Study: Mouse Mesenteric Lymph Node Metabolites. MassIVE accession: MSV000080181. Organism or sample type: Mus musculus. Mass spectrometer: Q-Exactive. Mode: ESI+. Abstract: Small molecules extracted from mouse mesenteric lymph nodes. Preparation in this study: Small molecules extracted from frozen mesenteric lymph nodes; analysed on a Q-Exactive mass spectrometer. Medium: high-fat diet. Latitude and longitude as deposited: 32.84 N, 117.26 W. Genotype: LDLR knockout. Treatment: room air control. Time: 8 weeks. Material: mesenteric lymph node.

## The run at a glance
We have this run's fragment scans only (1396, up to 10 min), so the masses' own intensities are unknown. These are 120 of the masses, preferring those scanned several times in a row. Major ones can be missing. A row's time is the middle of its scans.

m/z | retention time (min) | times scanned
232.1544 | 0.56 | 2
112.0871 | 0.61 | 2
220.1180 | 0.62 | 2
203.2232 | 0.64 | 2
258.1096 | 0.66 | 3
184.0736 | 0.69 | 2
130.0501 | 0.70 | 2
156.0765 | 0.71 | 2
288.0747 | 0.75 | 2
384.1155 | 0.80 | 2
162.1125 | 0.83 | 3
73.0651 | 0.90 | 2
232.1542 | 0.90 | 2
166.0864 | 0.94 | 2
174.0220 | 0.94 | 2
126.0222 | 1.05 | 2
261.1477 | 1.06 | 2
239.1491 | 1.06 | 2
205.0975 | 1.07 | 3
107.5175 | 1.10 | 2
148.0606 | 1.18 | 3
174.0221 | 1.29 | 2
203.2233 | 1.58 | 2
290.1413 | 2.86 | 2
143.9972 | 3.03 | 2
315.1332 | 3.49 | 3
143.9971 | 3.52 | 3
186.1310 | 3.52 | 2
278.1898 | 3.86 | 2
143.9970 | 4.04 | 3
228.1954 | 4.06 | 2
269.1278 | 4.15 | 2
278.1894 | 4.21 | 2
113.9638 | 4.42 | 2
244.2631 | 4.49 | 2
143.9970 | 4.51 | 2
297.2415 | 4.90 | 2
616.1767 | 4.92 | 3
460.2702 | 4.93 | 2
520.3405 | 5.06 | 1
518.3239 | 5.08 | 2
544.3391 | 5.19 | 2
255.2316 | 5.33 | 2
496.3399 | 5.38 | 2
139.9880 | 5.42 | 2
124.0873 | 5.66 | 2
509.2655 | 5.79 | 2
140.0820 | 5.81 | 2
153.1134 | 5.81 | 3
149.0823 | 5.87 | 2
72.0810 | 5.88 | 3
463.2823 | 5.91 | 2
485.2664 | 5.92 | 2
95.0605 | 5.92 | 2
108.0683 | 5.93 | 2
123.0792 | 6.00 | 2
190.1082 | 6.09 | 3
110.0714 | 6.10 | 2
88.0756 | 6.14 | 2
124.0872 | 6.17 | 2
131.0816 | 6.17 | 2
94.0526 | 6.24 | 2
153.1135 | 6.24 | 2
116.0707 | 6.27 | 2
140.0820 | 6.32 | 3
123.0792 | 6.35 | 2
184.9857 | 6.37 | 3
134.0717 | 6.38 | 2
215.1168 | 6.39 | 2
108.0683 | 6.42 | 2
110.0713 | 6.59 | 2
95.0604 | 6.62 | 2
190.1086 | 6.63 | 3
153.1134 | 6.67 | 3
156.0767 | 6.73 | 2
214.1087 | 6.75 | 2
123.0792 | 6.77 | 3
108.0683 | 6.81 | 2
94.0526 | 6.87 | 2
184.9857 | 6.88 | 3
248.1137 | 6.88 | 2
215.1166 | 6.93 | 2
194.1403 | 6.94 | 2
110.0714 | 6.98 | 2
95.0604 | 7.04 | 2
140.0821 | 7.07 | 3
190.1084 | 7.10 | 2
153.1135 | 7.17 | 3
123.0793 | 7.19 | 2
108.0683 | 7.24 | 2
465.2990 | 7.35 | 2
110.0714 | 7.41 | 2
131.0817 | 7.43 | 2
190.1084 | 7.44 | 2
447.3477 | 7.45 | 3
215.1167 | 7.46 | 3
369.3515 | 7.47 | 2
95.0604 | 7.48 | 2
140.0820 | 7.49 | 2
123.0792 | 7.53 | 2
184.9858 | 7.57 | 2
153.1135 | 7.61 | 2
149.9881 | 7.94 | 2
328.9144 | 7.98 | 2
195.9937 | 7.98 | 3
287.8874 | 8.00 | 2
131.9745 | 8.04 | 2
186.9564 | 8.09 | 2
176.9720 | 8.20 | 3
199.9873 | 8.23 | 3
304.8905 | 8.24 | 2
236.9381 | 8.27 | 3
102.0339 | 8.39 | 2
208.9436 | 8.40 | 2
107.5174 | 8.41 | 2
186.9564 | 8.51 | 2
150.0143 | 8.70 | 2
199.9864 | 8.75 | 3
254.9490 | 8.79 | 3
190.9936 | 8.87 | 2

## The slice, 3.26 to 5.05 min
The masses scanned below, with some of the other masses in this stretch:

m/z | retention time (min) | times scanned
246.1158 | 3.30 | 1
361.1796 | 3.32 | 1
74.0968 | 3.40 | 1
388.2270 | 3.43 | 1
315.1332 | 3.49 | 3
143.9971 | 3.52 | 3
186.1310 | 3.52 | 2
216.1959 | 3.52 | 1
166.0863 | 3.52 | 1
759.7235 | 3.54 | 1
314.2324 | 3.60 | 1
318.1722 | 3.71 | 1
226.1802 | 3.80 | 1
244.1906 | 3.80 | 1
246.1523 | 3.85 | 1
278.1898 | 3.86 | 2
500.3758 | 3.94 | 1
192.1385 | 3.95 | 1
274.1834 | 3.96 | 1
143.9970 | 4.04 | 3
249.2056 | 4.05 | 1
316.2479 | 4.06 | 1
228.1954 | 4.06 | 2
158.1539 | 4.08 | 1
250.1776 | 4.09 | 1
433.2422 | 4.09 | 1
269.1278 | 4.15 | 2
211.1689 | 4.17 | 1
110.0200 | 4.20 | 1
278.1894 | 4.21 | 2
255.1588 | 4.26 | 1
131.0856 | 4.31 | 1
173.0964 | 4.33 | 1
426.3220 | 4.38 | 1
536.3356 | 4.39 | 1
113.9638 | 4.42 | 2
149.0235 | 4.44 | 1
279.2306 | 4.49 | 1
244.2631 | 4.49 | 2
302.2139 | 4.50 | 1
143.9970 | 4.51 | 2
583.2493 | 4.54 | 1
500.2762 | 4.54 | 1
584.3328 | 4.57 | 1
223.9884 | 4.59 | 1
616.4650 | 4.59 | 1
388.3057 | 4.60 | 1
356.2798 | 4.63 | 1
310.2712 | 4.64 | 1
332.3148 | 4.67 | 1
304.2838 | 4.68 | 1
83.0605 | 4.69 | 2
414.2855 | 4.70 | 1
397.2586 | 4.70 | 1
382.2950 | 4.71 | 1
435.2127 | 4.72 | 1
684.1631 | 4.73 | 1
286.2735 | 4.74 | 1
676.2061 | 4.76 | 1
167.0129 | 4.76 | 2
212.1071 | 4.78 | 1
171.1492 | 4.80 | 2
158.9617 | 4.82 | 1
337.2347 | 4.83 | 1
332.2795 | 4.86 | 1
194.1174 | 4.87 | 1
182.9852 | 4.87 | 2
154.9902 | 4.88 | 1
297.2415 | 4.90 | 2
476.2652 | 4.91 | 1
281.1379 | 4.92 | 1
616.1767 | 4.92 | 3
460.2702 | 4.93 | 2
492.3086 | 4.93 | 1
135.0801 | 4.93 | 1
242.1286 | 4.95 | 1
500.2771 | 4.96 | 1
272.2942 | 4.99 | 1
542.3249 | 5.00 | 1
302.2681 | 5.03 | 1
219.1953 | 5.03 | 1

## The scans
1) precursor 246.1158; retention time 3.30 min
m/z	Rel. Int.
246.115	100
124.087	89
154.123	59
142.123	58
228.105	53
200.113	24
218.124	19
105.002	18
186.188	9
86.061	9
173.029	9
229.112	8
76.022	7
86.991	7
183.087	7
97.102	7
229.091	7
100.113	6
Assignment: Ion formula C11H20NO3S+; adduct and structure open. (p = 0.98). Likely class: Carboxylic acids and derivatives.
Annotated peaks:
  m/z 246.115 C11H20NO3S+ precursor
  m/z 228.105 C11H18NO2S+
  m/z 154.123 C9H16NO+
  m/z 142.123 C8H16NO+
  m/z 105.002 C3H5O2S+
  m/z 100.113 C6H14N+
  m/z 97.102 C7H13+
  m/z 86.991 C3H3OS+
  m/z 86.061 C4H8NO+
  m/z 76.022 C2H6NS+

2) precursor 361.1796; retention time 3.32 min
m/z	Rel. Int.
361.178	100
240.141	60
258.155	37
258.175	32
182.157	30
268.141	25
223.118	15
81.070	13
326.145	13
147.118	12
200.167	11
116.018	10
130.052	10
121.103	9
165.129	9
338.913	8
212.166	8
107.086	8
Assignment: By mass alone: 147.118 C11H15+, 107.086 C8H11+, 81.070 C6H9+. No formula scored well. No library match.

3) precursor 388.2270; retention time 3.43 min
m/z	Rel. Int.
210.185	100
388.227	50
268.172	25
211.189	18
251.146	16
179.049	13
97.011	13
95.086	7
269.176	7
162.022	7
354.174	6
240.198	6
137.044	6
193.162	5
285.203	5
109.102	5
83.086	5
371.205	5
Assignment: By mass alone: 95.086 C7H11+. Candidate ion formulas, none certain: C18H34N3O4S+ 0.13. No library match.

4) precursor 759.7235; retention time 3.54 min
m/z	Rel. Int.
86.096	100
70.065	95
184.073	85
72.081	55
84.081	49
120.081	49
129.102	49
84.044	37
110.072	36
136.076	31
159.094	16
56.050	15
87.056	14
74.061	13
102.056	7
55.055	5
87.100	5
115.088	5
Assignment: By mass alone: 120.081 C8H10N+, 102.056 C4H8NO2+, 87.056 C3H7N2O+, 86.096 C5H12N+, 84.081 C5H10N+, 84.044 C4H6NO+, 74.061 C3H8NO+, 72.081 C4H10N+, 70.065 C4H8N+, 56.050 C3H6N+, 55.055 C4H7+. Commonly read as 120.081 (phenylalanine immonium), 84.081 (lysine or pipecolate immonium), 84.044 (glutamate or glutamine fragment), though other structures fit. No formula scored well. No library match.

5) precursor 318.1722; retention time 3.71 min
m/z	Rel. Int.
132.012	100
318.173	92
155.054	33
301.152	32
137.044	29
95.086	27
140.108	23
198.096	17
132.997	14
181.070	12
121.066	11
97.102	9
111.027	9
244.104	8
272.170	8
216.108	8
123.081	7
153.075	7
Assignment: By mass alone: 123.081 C8H11O+, 97.102 C7H13+, 95.086 C7H11+. No formula scored well. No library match.

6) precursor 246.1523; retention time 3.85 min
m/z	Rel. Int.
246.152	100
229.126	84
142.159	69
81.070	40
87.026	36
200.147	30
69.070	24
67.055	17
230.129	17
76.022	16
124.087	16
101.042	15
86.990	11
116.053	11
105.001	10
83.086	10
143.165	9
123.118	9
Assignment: [M+H]+ of C12H23NO2S; best candidate, uncertain: 2-octyl-1,3-thiazolidine-4-carboxylic acid, CCCCCCCCC1NC(C(=O)O)CS1. (p = 0.70). Likely class: Carboxylic acids and derivatives.
Candidates for C12H23NO2S [M+H]+, with the chance of each:
  2-octyl-1,3-thiazolidine-4-carboxylic acid, CCCCCCCCC1NC(C(=O)O)CS1 0.70
  none of these 0.30
Annotated peaks:
  m/z 246.152 C12H24NO2S+ precursor
  m/z 229.126 C12H21O2S+
  m/z 200.147 C11H22NS+
  m/z 142.159 C9H20N+
  m/z 116.053 C5H10NS+
  m/z 105.001 C3H5O2S+
  m/z 101.042 C5H9S+
  m/z 87.026 C4H7S+
  m/z 86.990 C3H3OS+
  m/z 83.086 C6H11+
  m/z 81.070 C6H9+
  m/z 76.022 C2H6NS+
  m/z 69.070 C5H9+
  m/z 67.055 C5H7+

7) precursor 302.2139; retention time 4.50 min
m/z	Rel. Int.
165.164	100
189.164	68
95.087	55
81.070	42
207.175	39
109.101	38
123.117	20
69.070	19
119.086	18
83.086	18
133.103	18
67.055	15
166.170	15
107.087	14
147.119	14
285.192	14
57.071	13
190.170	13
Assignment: Ion formula probably C16H32NO2S+. (p = 0.81).
Annotated peaks:
  m/z 207.175 C14H23O+
  m/z 189.164 C14H21+
  m/z 165.164 C12H21+
  m/z 123.117 C9H15+
  m/z 119.086 C9H11+
  m/z 109.101 C8H13+
  m/z 95.087 C7H11+
  m/z 83.086 C6H11+
  m/z 81.070 C6H9+
  m/z 69.070 C5H9+
  m/z 67.055 C5H7+
  m/z 57.071 C4H9+

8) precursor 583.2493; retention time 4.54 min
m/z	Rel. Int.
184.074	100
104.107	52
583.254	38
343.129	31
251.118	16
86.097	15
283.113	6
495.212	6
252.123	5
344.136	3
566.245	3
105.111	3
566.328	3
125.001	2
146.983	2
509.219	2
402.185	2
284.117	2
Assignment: By mass alone: 104.107 C5H14NO+, 86.097 C5H12N+. Commonly read as 104.107 (choline), though other structures fit. No formula scored well. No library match.

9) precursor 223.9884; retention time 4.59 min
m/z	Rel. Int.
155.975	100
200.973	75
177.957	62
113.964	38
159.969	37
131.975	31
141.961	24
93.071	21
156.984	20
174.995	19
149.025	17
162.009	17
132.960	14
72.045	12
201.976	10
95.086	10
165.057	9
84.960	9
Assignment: Reads as inorganic or metal-containing ion. (p = 0.80)

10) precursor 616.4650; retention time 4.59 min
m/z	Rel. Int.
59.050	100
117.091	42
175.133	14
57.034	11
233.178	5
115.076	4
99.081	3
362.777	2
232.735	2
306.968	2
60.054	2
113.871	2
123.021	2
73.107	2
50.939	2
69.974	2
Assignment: Likely PPG (10), CC(O)COC(C)COC(C)COC(C)COC(C)COC(C)COC(C)COC(C)COC(C)COC(C)CO (C30H62O11, [M+NH4]+). (p = 0.81). Likely class: Organooxygen compounds.
Candidates for C30H62O11 [M+NH4]+, with the chance of each:
  PPG (10), CC(O)COC(C)COC(C)COC(C)COC(C)COC(C)COC(C)COC(C)COC(C)COC(C)CO 0.81
  CC(O)COC(C)COC(C)COC(C)COC(C)COCC(C)OCC(C)OCC(C)OCC(C)OCC(C)O 0.06
  none of these 0.13
Annotated peaks:
  m/z 175.133 C9H19O3+
  m/z 117.091 C6H13O2+
  m/z 115.076 C6H11O2+
  m/z 59.050 C3H7O+
  m/z 57.034 C3H5O+

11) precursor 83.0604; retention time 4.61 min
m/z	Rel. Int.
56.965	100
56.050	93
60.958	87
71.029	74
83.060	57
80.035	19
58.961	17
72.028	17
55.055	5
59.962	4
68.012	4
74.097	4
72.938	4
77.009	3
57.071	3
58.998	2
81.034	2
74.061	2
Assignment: Ion formula C4H7N2+; adduct and structure open. This scan alone may not settle the call. Some main peaks are unassigned, so the spectrum may be mixed.

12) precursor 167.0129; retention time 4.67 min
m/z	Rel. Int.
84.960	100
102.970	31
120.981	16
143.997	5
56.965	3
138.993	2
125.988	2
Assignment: Reads as inorganic or metal-containing ion. (p = 0.80)

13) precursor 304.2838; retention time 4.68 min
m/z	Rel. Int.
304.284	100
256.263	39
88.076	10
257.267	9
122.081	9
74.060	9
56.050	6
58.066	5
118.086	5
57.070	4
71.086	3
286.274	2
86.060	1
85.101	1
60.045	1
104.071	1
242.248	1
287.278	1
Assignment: [M+H]+ of C17H37NO3; a weak lead is N,N-bis(2-hydroxyethyl)tridecan-1-amine oxide, CCCCCCCCCCCCC[N+]([O-])(CCO)CCO or something close to it. (p = 0.55). Likely class: Organonitrogen compounds.
Annotated peaks:
  m/z 304.284 C17H38NO3+ precursor
  m/z 286.274 C17H36NO2+
  m/z 256.263 C16H34NO+
  m/z 122.081 C4H12NO3+
  m/z 118.086 C5H12NO2+
  m/z 88.076 C4H10NO+
  m/z 74.060 C3H8NO+
  m/z 71.086 C5H11+
  m/z 58.066 C3H8N+
  m/z 57.070 C4H9+
  m/z 56.050 C3H6N+

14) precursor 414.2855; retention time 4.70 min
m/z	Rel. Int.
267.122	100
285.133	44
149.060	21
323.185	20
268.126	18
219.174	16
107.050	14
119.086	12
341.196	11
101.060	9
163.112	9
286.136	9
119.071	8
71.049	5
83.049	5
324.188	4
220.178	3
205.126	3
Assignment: Ion formula C22H40NO6+; adduct and structure open. Some main peaks are unassigned, so the spectrum may be mixed.

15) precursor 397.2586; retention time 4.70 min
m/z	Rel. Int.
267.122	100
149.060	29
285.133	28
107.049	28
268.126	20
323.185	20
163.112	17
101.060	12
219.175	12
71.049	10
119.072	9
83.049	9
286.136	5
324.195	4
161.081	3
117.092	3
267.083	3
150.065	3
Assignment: Likely CC(C)(C)c1cc(CCC(=O)OCC(CO)(CO)CO)cc(C(C)(C)C)c1O (C22H36O6, [M+H]+). (p = 0.71).
Candidates for C22H36O6 [M+H]+, with the chance of each:
  CC(C)(C)c1cc(CCC(=O)OCC(CO)(CO)CO)cc(C(C)(C)C)c1O 0.71
  CC(C)(C)c1cc(CCC(=O)C(O)C(CO)(CO)CO)cc(C(C)(C)C)c1O 0.03
  none of these 0.26
Annotated peaks:
  m/z 323.185 C18H27O5+
  m/z 285.133 C14H21O6+
  m/z 267.122 C14H19O5+
  m/z 219.175 C15H23O+ (*Cc1cc(C(C)(C)C)c(O)c(C(C)(C)C)c1)
  m/z 163.112 C11H15O+
  m/z 149.060 C9H9O2+
  m/z 107.049 C7H7O+ hydroxybenzyl
  m/z 101.060 C5H9O2+
  m/z 83.049 C5H7O+
  m/z 71.049 C4H7O+

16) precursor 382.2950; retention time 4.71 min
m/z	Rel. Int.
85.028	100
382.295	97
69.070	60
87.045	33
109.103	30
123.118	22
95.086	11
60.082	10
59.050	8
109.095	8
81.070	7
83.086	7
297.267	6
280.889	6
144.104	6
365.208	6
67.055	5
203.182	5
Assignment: Ion formula probably C22H40NO4+. (p = 0.80).
Annotated peaks:
  m/z 382.295 C22H40NO4+ precursor
  m/z 95.086 C7H11+
  m/z 87.045 C4H7O2+
  m/z 85.028 C4H5O2+
  m/z 83.086 C6H11+
  m/z 81.070 C6H9+
  m/z 69.070 C5H9+
  m/z 67.055 C5H7+
  m/z 60.082 C3H10N+
  m/z 59.050 C3H7O+

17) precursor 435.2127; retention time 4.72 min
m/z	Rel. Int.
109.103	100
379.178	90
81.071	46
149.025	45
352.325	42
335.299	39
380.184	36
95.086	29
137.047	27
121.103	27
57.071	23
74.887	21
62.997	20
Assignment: Appears at about the same time as scan 15, and the two masses fit one molecule, C22H36O6, as [M+H]+ there and [M+K]+ here. Going by this scan only: By mass alone: 95.086 C7H11+, 81.071 C6H9+, 57.071 C4H9+. No formula scored well. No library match.

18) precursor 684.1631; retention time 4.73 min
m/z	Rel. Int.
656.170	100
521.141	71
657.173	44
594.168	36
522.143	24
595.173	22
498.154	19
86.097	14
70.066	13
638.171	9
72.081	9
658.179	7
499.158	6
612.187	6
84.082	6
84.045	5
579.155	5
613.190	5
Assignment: Precursor loses CO to 656.170. By mass alone: 86.097 C5H12N+, 84.082 C5H10N+, 84.045 C4H6NO+, 72.081 C4H10N+, 70.066 C4H8N+. No formula scored well. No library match.

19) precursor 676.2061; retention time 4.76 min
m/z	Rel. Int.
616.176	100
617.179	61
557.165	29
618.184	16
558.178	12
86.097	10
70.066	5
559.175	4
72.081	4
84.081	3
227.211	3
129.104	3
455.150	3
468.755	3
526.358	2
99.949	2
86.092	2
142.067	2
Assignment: By mass alone: 86.097 C5H12N+, 70.066 C4H8N+. No formula scored well. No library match.

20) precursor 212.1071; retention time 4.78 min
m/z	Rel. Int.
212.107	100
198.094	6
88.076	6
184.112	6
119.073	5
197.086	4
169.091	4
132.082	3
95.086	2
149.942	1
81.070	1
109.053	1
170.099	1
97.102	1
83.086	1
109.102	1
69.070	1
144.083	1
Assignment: Ion formula probably C14H14NO+. The call may need more than this one scan.

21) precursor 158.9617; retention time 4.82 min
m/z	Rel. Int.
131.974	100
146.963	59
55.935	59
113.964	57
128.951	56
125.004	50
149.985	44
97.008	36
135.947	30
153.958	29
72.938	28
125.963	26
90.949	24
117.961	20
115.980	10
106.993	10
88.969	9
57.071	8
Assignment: Reads as salt cluster ion. (p = 0.80)

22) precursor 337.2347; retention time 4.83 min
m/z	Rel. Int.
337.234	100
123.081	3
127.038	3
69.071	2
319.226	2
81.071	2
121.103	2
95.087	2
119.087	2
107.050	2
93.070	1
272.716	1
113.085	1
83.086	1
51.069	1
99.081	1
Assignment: Ion formula probably C18H34NaO4+. (p = 0.68).
Annotated peaks:
  m/z 337.234 C18H34NaO4+ precursor
  m/z 319.226 C18H32NaO3+
  m/z 127.038 C4H8NaO3+
  m/z 123.081 C8H11O+
  m/z 107.050 C7H7O+
  m/z 99.081 C6H11O+
  m/z 95.087 C7H11+
  m/z 93.070 C7H9+
  m/z 83.086 C6H11+
  m/z 81.071 C6H9+
  m/z 69.071 C5H9+

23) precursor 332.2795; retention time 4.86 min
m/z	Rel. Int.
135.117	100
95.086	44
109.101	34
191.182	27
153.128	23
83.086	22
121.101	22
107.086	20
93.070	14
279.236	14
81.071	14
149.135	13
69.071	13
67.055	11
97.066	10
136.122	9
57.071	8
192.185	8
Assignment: Ion C18H38NO4+, likely [M+NH4]+ of C18H34O4; structure open. (p = 0.87).
Candidates for C18H34O4 [M+NH4]+, with the chance of each:
  CC(C)CC(C)(C#CC(C)(CC(C)C)OCCO)OCCO 0.29
  none of these 0.71
Annotated peaks:
  m/z 153.128 C10H17O+
  m/z 135.117 C10H15+
  m/z 121.101 C9H13+
  m/z 109.101 C8H13+
  m/z 107.086 C8H11+
  m/z 97.066 C6H9O+
  m/z 95.086 C7H11+
  m/z 93.070 C7H9+
  m/z 83.086 C6H11+
  m/z 81.071 C6H9+
  m/z 69.071 C5H9+
  m/z 67.055 C5H7+
  m/z 57.071 C4H9+

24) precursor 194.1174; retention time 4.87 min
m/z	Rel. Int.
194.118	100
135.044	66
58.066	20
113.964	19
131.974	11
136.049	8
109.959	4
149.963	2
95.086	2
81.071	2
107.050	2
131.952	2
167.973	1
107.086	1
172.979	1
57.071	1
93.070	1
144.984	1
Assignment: [M]+ of C11H16NO2; best candidate, uncertain: (4-carboxyphenyl)methyl-trimethylazanium, C[N+](C)(C)Cc1ccc(C(=O)O)cc1. (p = 0.55).
Candidates for C11H16NO2 [M]+, with the chance of each:
  (4-carboxyphenyl)methyl-trimethylazanium, C[N+](C)(C)Cc1ccc(C(=O)O)cc1 0.55
  none of these 0.45
Annotated peaks:
  m/z 194.118 C11H16NO2+ precursor
  m/z 135.044 C8H7O2+
  m/z 58.066 C3H8N+

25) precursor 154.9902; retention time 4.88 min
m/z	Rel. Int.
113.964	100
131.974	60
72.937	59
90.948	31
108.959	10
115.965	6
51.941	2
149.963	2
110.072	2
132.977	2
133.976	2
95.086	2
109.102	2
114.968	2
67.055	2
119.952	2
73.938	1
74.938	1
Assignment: Reads as inorganic or metal-containing ion. (p = 0.80)

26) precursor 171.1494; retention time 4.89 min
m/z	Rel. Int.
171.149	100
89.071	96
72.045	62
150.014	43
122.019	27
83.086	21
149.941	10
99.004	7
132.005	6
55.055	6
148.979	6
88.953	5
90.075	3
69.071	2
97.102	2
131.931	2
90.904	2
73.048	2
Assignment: [M+H]+ of C9H18N2O; best candidate, uncertain: 3-Cyclohexyl-1,1-dimethylurea, CN(C)C(=O)NC1CCCCC1. (p = 0.62).
Candidates for C9H18N2O [M+H]+, with the chance of each:
  3-Cyclohexyl-1,1-dimethylurea, CN(C)C(=O)NC1CCCCC1 0.62
  none of these 0.38
Annotated peaks:
  m/z 171.149 C9H19N2O+ precursor
  m/z 89.071 C3H9N2O+
  m/z 83.086 C6H11+
  m/z 72.045 C3H6NO+
  m/z 55.055 C4H7+

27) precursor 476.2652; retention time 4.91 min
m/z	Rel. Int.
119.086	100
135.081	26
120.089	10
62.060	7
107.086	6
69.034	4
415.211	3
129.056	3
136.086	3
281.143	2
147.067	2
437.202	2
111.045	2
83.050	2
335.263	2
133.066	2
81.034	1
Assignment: By mass alone: 119.086 C9H11+, 107.086 C8H11+, 62.060 C2H8NO+. No formula scored well. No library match.

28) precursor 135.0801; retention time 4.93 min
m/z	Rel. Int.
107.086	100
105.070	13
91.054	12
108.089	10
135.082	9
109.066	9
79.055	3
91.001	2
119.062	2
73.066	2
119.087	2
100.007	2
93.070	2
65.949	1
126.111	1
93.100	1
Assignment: Ion C9H11O+, likely [M+H]+ of C9H10O; structure open. (p = 0.88). Likely class: Benzene and substituted derivatives.
Candidates for C9H10O [M+H]+, with the chance of each:
  3,4-Dimethylbenzaldehyde, Cc1ccc(C=O)cc1C 0.15
  2,4-Dimethylbenzaldehyde, Cc1ccc(C=O)c(C)c1 0.07
  3,5-Dimethylbenzaldehyde, Cc1cc(C)cc(C=O)c1 0.04
  none of these 0.74
Annotated peaks:
  m/z 107.086 C8H11+
  m/z 105.070 C8H9+
  m/z 91.054 C7H7+

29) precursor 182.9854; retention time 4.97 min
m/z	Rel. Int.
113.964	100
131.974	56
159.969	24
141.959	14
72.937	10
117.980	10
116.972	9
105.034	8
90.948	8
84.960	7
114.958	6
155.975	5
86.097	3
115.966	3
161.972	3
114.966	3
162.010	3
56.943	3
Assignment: Reads as inorganic or metal-containing ion. (p = 0.80)

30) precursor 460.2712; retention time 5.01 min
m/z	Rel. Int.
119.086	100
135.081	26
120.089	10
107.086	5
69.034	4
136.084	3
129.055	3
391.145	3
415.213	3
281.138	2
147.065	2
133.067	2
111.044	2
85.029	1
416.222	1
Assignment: By mass alone: 119.086 C9H11+, 107.086 C8H11+. No formula scored well. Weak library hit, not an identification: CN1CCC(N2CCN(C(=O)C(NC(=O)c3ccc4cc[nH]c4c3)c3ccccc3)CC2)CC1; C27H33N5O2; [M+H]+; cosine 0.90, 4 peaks.

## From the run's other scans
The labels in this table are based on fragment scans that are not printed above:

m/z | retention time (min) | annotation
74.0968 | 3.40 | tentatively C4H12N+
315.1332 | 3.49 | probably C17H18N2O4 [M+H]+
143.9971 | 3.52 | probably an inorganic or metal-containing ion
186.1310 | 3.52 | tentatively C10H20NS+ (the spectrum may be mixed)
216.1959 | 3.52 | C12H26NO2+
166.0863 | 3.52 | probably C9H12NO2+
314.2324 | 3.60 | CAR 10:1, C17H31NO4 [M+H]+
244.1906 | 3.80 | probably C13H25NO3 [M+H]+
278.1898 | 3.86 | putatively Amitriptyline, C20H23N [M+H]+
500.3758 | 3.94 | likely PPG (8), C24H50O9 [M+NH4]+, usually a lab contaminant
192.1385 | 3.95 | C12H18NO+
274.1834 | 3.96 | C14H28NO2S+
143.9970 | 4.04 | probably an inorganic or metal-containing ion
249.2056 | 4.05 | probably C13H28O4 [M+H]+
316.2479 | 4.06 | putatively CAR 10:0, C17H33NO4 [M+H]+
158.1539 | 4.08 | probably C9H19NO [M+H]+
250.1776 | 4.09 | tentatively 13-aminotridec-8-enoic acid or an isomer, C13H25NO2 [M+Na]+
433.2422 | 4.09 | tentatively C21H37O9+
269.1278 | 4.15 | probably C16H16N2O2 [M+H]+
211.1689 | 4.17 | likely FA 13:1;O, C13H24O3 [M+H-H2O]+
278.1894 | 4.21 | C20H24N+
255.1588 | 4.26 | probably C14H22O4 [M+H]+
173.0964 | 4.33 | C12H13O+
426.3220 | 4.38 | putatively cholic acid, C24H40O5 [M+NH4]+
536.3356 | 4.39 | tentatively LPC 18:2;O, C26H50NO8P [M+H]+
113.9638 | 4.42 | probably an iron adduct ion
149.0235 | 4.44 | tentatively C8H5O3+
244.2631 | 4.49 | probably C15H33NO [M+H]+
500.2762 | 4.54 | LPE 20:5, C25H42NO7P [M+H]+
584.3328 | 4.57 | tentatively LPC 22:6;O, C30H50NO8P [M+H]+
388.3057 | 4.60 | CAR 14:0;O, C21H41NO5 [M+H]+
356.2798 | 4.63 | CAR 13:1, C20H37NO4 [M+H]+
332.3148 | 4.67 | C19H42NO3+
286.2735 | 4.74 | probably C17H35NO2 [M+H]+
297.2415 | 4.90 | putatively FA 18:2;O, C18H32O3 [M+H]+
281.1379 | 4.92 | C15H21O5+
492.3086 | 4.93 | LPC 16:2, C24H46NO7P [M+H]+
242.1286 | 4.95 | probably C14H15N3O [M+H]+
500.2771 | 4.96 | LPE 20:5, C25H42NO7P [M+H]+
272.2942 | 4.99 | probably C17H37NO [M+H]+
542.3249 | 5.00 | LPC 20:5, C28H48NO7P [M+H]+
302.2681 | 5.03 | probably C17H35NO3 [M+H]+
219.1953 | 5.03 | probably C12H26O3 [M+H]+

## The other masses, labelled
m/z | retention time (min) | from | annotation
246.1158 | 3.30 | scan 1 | C11H20NO3S+
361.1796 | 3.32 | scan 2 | unknown
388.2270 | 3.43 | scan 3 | unknown
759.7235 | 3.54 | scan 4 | unknown
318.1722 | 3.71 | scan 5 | unknown
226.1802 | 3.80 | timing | probably [M+H-H2O]+ of the molecule that gives 244.1906 (C13H25NO3)
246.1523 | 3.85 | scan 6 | tentatively 2-octyl-1,3-thiazolidine-4-carboxylic acid, C12H23NO2S [M+H]+
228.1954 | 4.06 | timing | probably [M+H]+ of the molecule that gives 250.1776 (tentatively 13-aminotridec-8-enoic acid or an isomer)
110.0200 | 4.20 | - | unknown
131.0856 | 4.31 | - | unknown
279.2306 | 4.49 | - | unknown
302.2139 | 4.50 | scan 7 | tentatively C16H32NO2S+
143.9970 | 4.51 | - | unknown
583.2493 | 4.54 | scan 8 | unknown
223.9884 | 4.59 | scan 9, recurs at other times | probably an inorganic or metal-containing ion (perhaps background, or a peak's tail)
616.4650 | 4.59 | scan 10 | likely PPG (10), C30H62O11 [M+NH4]+, usually a lab contaminant
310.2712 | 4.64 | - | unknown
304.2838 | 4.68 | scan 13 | tentatively N,N-bis(2-hydroxyethyl)tridecan-1-amine oxide or an isomer, C17H37NO3 [M+H]+, usually a lab contaminant
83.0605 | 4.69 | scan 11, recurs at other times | probably C4H7N2+ (the spectrum may be mixed) (perhaps background, or a peak's tail)
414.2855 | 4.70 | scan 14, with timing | probably [M+NH4]+ of the molecule that gives 397.2586 (C22H36O6), usually a lab contaminant
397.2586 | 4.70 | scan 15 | likely CC(C)(C)c1cc(CCC(=O)OCC(CO)(CO)CO)cc(C(C)(C)C)c1O, C22H36O6 [M+H]+, usually a lab contaminant
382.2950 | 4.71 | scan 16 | tentatively C22H40NO4+
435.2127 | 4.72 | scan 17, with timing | probably [M+K]+ of the molecule that gives 397.2586 (C22H36O6), usually a lab contaminant
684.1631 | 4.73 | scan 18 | unknown
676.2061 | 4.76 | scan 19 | unknown
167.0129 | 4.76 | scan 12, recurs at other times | probably an inorganic or metal-containing ion (perhaps background, or a peak's tail)
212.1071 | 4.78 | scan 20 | tentatively C14H14NO+
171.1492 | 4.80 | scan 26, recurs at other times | tentatively 3-Cyclohexyl-1,1-dimethylurea, C9H18N2O [M+H]+ (perhaps background, or a peak's tail)
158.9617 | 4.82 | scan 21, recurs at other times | probably a salt cluster ion (perhaps background, or a peak's tail)
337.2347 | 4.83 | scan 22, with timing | probably [M+Na]+ of the molecule that gives 332.2795 (C18H34O4)
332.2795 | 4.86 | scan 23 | probably C18H34O4 [M+NH4]+
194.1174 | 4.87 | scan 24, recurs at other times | tentatively (4-carboxyphenyl)methyl-trimethylazanium, C11H16NO2 [M]+, usually a lab contaminant (perhaps background, or a peak's tail)
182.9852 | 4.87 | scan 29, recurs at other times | probably an inorganic or metal-containing ion (perhaps background, or a peak's tail)
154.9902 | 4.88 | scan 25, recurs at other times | probably an inorganic or metal-containing ion (perhaps background, or a peak's tail)
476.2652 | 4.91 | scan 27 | unknown
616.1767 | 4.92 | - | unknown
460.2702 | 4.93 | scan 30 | unknown
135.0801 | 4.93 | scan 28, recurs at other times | probably C9H10O [M+H]+ (perhaps background, or a peak's tail)

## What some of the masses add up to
- At 3.80 min, 2 masses probably come from one molecule, C13H25NO3: 244.1906 [M+H]+ and 226.1802 [M+H-H2O]+.
- At 4.09 min, 2 masses probably come from one molecule, tentatively 13-aminotridec-8-enoic acid or an isomer (C13H25NO2): 250.1776 [M+Na]+ and 228.1954 [M+H]+.
- At 4.70 min, 3 masses probably come from one molecule, likely CC(C)(C)c1cc(CCC(=O)OCC(CO)(CO)CO)cc(C(C)(C)C)c1O (C22H36O6), usually a lab contaminant: 397.2586 [M+H]+, 414.2855 [M+NH4]+ and 435.2127 [M+K]+.
- At 4.86 min, 2 masses probably come from one molecule, C18H34O4: 332.2795 [M+NH4]+ and 337.2347 [M+Na]+.